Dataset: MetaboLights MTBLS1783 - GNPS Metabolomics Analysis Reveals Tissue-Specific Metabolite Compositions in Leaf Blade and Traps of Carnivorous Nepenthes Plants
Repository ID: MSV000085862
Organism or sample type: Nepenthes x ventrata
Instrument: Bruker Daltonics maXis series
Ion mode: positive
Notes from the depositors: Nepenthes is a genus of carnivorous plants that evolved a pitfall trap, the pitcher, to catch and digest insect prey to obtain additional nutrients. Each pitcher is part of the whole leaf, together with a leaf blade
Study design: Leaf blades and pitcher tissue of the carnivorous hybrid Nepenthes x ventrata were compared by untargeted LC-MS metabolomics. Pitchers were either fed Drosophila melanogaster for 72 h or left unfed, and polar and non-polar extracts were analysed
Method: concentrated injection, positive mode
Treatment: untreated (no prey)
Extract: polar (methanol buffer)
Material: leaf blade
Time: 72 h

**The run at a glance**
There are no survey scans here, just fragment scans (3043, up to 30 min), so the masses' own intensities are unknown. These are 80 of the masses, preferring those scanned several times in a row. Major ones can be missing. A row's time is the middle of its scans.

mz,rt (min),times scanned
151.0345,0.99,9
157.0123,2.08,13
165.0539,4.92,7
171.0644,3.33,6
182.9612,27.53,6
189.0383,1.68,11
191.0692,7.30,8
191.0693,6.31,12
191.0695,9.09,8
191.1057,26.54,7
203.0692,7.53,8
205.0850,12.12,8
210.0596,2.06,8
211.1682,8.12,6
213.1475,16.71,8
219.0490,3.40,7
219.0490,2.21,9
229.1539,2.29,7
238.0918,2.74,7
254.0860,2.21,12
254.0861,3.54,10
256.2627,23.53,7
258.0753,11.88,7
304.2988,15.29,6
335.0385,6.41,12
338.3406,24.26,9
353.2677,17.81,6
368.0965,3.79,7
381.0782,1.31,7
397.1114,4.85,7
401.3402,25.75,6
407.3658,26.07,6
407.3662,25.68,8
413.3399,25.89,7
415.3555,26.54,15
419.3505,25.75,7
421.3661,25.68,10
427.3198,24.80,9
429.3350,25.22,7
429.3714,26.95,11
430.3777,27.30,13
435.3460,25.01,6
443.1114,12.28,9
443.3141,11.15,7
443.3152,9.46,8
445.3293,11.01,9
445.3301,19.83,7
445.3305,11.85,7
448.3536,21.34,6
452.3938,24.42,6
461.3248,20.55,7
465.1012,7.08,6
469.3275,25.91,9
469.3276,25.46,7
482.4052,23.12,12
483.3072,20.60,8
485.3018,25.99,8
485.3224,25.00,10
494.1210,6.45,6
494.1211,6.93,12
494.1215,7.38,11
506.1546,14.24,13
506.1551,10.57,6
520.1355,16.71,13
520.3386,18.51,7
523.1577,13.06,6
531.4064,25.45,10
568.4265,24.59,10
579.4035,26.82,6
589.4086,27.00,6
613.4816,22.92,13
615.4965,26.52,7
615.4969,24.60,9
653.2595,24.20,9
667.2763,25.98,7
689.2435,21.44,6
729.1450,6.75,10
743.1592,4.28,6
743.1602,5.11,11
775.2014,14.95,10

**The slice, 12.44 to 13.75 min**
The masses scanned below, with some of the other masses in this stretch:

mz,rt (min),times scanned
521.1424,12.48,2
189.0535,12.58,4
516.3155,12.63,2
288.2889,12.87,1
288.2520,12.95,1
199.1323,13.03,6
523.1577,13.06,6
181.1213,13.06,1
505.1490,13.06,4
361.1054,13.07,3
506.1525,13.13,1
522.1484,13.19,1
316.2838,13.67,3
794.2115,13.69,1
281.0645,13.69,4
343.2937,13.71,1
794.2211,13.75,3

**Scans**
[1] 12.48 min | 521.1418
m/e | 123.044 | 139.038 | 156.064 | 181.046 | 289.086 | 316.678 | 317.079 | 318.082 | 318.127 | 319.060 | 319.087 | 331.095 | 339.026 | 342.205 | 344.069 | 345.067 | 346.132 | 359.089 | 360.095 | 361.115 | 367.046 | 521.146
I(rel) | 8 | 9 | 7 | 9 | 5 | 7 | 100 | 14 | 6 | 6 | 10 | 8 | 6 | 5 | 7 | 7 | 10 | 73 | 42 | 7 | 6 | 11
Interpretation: Precursor loses C6H10O5 to 359.089. Low-mass fragments fit 123.044 C7H7O2+. No confident formula. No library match.

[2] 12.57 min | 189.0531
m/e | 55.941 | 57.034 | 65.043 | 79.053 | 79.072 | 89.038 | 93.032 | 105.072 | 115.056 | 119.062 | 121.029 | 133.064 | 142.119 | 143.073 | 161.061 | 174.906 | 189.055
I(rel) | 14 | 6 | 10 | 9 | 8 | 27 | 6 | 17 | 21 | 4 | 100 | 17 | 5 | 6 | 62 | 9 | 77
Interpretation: Ion formula probably C11H9O3+. A better scan would help confirm this.

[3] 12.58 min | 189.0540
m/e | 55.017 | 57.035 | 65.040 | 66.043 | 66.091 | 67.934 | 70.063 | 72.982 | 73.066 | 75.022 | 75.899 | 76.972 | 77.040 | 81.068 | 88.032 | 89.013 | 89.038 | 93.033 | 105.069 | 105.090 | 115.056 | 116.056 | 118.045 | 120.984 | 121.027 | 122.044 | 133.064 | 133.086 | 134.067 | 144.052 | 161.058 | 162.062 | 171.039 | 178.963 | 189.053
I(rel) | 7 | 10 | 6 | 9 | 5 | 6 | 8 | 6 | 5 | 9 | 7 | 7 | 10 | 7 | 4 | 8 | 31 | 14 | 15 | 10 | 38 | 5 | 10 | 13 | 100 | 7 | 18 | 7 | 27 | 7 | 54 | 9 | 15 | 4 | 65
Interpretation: [M+H]+ of C11H8O3; a weak lead is Plumbagin, CC1=CC(=O)c2c(O)cccc2C1=O or something close to it. A better scan would help confirm this. (p = 0.50).
Possible structures for C11H8O3 [M+H]+ (probability):
0.30 Plumbagin, CC1=CC(=O)c2c(O)cccc2C1=O
0.06 Isoplumbagin, CC1=CC(=O)c2cccc(O)c2C1=O
0.64 something else
Assigned peaks:
55.017: C3H3O+
89.038: C7H5+
93.033: C6H5O+ loss of C5H4O2
105.069: C8H9+ loss of C3O3
121.027: C7H5O2+ loss of C4H4O
133.064: C9H9O+ loss of C2O2
161.058: C10H9O2+ loss of CO
189.053: precursor

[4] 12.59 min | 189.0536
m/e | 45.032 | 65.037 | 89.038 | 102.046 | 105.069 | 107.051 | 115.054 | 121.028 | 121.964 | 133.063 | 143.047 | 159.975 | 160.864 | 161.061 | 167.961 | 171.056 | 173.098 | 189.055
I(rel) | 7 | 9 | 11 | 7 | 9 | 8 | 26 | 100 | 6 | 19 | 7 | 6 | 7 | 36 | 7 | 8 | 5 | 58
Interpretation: [M+H]+ of C11H8O3; a weak lead is Plumbagin, CC1=CC(=O)c2c(O)cccc2C1=O or something close to it. A better scan would help confirm this. (p = 0.50).
Possible structures for C11H8O3 [M+H]+ (probability):
0.30 Plumbagin, CC1=CC(=O)c2c(O)cccc2C1=O
0.06 Isoplumbagin, CC1=CC(=O)c2cccc(O)c2C1=O
0.64 something else
Assigned peaks:
89.038: C7H5+
105.069: C8H9+ loss of C3O3
115.054: C9H7+ loss of C2H2O3
121.028: C7H5O2+ loss of C4H4O
133.063: C9H9O+ loss of C2O2
189.055: precursor

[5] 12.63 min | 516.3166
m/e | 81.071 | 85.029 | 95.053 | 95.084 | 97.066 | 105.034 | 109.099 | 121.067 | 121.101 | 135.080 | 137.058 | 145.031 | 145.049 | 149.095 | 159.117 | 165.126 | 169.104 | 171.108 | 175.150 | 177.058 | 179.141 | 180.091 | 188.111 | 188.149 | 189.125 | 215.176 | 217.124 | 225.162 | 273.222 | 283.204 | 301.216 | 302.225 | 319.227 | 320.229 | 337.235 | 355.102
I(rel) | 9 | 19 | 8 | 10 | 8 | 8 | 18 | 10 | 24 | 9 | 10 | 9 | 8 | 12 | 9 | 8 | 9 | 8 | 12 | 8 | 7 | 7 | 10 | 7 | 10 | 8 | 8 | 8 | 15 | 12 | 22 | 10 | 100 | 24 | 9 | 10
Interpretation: The ion is C26H46NO9+. A better scan would help confirm this. (p = 0.95).
Assigned peaks:
81.071: C6H9+
85.029: C4H5O2+
95.084: C7H11+
105.034: C7H5O+
121.101: C9H13+
135.080: C9H11O+
145.049: C6H9O4+
149.095: C10H13O+
159.117: C12H15+
165.126: C11H17O+
225.162: C17H21+
283.204: C20H27O+
319.227: C23H29N+•
337.235: C20H33O4+

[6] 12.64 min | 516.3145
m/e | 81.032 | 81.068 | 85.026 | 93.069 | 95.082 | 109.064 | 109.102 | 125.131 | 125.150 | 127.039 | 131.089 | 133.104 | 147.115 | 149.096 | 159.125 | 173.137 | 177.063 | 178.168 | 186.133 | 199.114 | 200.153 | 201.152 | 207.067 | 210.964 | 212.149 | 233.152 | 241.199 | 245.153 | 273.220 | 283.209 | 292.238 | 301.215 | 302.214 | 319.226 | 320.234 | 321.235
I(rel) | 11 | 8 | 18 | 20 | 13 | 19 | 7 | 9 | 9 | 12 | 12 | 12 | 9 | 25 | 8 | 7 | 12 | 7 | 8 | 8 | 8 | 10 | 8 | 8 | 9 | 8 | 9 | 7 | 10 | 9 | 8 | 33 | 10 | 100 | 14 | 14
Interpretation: The ion is C26H46NO9+. (p = 0.96).
Assigned peaks:
93.069: C7H9+
109.064: C7H9O+
109.102: C8H13+
125.131: C9H17+
127.039: C6H7O3+
149.096: C10H13O+
233.152: C15H21O2+
245.153: C16H21O2+
273.220: C19H29O+
319.226: C20H31O3+
320.234: C20H32O3+•

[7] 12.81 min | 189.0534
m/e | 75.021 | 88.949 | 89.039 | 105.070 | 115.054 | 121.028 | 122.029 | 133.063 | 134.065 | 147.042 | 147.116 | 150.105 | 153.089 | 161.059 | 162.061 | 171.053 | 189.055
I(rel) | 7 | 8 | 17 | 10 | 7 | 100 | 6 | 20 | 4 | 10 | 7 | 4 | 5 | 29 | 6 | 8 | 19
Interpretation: The ion is C11H9O3+. A better scan would help confirm this. (p = 0.91).
Assigned peaks:
89.039: C7H5+
105.070: C8H9+ loss of C3O3
115.054: C9H7+ loss of C2H2O3
121.028: C7H5O2+ loss of C4H4O
161.059: C10H9O2+ loss of CO
189.055: precursor

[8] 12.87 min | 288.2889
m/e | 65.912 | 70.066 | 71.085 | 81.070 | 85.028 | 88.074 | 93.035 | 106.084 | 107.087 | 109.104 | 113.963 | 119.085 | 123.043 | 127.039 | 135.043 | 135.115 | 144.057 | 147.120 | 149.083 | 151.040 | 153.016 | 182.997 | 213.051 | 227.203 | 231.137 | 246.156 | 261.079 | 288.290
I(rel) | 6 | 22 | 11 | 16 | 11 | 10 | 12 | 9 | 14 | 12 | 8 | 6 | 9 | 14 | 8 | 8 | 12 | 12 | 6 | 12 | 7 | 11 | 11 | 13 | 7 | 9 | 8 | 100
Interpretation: Ion formula probably C17H38NO2+.

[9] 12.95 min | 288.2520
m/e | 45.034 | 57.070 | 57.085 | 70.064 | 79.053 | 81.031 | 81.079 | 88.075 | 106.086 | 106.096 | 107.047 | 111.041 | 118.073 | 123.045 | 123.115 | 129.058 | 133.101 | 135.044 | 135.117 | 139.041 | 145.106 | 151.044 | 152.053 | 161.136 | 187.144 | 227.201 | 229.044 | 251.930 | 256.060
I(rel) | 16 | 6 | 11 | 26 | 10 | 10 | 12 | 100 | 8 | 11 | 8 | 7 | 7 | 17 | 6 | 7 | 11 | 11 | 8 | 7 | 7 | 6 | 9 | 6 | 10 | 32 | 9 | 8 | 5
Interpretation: [M+H]+ of C16H33NO3; a weak lead is Lauryl diethanolamide, CCCCCCCCCCCC(=O)N(CCO)CCO or something close to it. (p = 0.58). Likely class: Fatty Acyls.
Assigned peaks:
45.034: C2H5O+
57.070: C4H9+
79.053: C6H7+
88.075: C4H10NO+
106.086: C4H12NO2+
133.101: C10H13+
135.117: C10H15+
227.201: C14H27O2+ loss of C2H7NO

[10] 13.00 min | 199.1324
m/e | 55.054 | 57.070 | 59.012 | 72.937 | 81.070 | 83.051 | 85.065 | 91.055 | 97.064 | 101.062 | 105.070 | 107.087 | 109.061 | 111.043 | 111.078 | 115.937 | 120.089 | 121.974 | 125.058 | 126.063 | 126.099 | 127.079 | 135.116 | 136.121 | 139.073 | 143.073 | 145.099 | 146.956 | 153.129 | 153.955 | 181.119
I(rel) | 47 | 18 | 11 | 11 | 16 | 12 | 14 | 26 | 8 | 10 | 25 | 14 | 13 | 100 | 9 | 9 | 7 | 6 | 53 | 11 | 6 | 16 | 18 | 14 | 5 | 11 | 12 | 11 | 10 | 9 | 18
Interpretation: C11H19O3+; most likely C11H18O3 as [M+H]+. No structure assigned. A better scan would help confirm this. (p = 0.84).
Assigned peaks:
55.054: C4H7+
57.070: C4H9+
59.012: C2H3O2+
81.070: C6H9+
85.065: C5H9O+
91.055: C7H7+
97.064: C6H9O+
105.070: C8H9+
111.043: C6H7O2+ loss of C5H12O
125.058: C7H9O2+ loss of C4H10O
135.116: C10H15+ loss of CH2O2 + H2O

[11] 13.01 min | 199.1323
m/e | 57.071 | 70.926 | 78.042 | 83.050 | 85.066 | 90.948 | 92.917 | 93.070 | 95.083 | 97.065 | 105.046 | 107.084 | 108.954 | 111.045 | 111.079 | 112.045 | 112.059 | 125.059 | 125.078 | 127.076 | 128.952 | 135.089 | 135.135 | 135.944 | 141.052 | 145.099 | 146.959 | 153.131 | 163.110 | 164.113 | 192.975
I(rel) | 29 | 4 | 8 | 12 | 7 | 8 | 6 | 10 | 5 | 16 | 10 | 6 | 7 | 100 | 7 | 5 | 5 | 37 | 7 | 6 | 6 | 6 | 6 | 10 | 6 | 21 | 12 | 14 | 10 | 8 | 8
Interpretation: Ion formula probably C11H19O3+.

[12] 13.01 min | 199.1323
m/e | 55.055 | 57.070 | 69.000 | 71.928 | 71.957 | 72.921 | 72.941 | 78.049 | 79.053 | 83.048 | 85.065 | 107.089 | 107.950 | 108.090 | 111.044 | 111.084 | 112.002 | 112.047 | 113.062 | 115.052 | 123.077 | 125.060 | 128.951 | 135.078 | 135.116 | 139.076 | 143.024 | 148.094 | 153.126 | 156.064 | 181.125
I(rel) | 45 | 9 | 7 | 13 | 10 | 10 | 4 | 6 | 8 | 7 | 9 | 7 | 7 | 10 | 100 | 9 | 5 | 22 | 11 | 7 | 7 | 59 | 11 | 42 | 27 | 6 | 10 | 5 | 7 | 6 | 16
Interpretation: The ion is C11H19O3+. A better scan would help confirm this. (p = 0.96).
Assigned peaks:
55.055: C4H7+
57.070: C4H9+
79.053: C6H7+
85.065: C5H9O+
111.044: C6H7O2+ loss of C5H12O
125.060: C7H9O2+ loss of C4H10O
135.116: C10H15+ loss of CH2O2 + H2O
153.126: C10H17O+ loss of CH2O2

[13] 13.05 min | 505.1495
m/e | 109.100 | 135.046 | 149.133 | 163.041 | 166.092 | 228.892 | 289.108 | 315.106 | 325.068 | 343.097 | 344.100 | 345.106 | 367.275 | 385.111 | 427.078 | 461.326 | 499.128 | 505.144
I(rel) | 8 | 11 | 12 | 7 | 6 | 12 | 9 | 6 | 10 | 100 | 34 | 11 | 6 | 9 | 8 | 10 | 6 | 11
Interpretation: Precursor loses C6H10O5 to 343.097. Low-mass fragments fit 109.100 C8H13+. No confident formula. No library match.

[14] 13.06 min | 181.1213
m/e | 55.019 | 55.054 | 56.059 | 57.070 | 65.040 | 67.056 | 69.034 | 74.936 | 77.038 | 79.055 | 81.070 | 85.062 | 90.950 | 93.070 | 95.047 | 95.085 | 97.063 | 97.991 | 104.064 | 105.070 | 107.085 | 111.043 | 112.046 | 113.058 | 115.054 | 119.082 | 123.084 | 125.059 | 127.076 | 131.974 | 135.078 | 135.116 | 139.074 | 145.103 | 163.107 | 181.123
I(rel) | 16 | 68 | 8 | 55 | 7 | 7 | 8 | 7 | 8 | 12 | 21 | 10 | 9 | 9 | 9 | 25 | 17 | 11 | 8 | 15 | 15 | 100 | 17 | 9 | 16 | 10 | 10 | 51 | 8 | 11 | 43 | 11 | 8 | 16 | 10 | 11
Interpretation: C11H17O2+; most likely C11H16O2 as [M+H]+. No structure assigned. (p = 0.80).
Assigned peaks:
55.019: C3H3O+
55.054: C4H7+
57.070: C4H9+
69.034: C4H5O+
77.038: C6H5+
79.055: C6H7+
81.070: C6H9+
93.070: C7H9+ loss of C4H8O2
95.085: C7H11+ loss of C4H6O2
105.070: C8H9+ loss of C3H8O2
107.085: C8H11+ loss of C3H6O2
111.043: C6H7O2+ loss of C5H10
113.058: C6H9O2+ loss of C5H8
115.054: C9H7+
125.059: C7H9O2+ loss of C4H8
135.116: C10H15+ loss of CH2O2
139.074: C8H11O2+ loss of C3H6
181.123: precursor

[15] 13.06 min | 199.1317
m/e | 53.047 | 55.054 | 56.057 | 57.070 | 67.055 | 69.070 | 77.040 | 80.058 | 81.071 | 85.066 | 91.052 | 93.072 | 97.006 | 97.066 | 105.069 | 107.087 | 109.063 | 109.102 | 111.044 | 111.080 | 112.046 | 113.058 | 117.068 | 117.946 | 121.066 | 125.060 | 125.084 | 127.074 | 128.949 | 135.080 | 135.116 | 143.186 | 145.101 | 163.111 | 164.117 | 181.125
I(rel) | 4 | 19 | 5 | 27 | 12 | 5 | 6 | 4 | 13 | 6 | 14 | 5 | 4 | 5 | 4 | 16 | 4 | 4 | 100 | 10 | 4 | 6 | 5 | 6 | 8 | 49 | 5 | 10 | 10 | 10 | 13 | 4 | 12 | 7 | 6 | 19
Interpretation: C11H19O3+; most likely C11H18O3 as [M+H]+. No structure assigned. (p = 0.96).
Assigned peaks:
55.054: C4H7+
57.070: C4H9+
67.055: C5H7+
69.070: C5H9+
105.069: C8H9+
111.044: C6H7O2+ loss of C5H12O
111.080: C7H11O+ loss of C4H8O2
113.058: C6H9O2+ loss of C5H10O
125.060: C7H9O2+ loss of C4H10O
135.080: C9H11O+
135.116: C10H15+ loss of CH2O2 + H2O
145.101: C11H13+ loss of 3 H2O
163.111: C11H15O+ loss of 2 H2O

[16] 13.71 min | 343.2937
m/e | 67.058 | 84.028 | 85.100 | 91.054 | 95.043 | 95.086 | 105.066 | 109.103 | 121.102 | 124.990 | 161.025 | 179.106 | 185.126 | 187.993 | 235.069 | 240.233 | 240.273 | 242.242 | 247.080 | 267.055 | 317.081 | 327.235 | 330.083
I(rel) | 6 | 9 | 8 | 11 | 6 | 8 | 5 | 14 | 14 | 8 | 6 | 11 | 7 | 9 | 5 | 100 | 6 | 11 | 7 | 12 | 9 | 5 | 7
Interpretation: The ion is C19H39N2O3+.

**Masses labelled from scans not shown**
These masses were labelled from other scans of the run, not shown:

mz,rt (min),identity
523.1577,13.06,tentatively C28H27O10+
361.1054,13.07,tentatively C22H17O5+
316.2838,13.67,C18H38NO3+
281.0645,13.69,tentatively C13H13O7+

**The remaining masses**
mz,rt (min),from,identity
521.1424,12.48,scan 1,unlabelled
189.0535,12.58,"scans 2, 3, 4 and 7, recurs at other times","tentatively Plumbagin or an isomer, C11H8O3 [M+H]+ (perhaps background, or a peak's tail)"
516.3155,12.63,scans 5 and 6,probably C26H46NO9+
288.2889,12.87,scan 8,tentatively C17H38NO2+
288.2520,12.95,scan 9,"tentatively Lauryl diethanolamide or an isomer, C16H33NO3 [M+H]+, usually a lab contaminant"
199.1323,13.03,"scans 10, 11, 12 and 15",probably C11H18O3 [M+H]+
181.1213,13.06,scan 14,probably C11H16O2 [M+H]+
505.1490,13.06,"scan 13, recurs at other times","unlabelled (perhaps background, or a peak's tail)"
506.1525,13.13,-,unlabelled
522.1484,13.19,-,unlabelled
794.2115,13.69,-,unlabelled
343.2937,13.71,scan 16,probably C19H39N2O3+
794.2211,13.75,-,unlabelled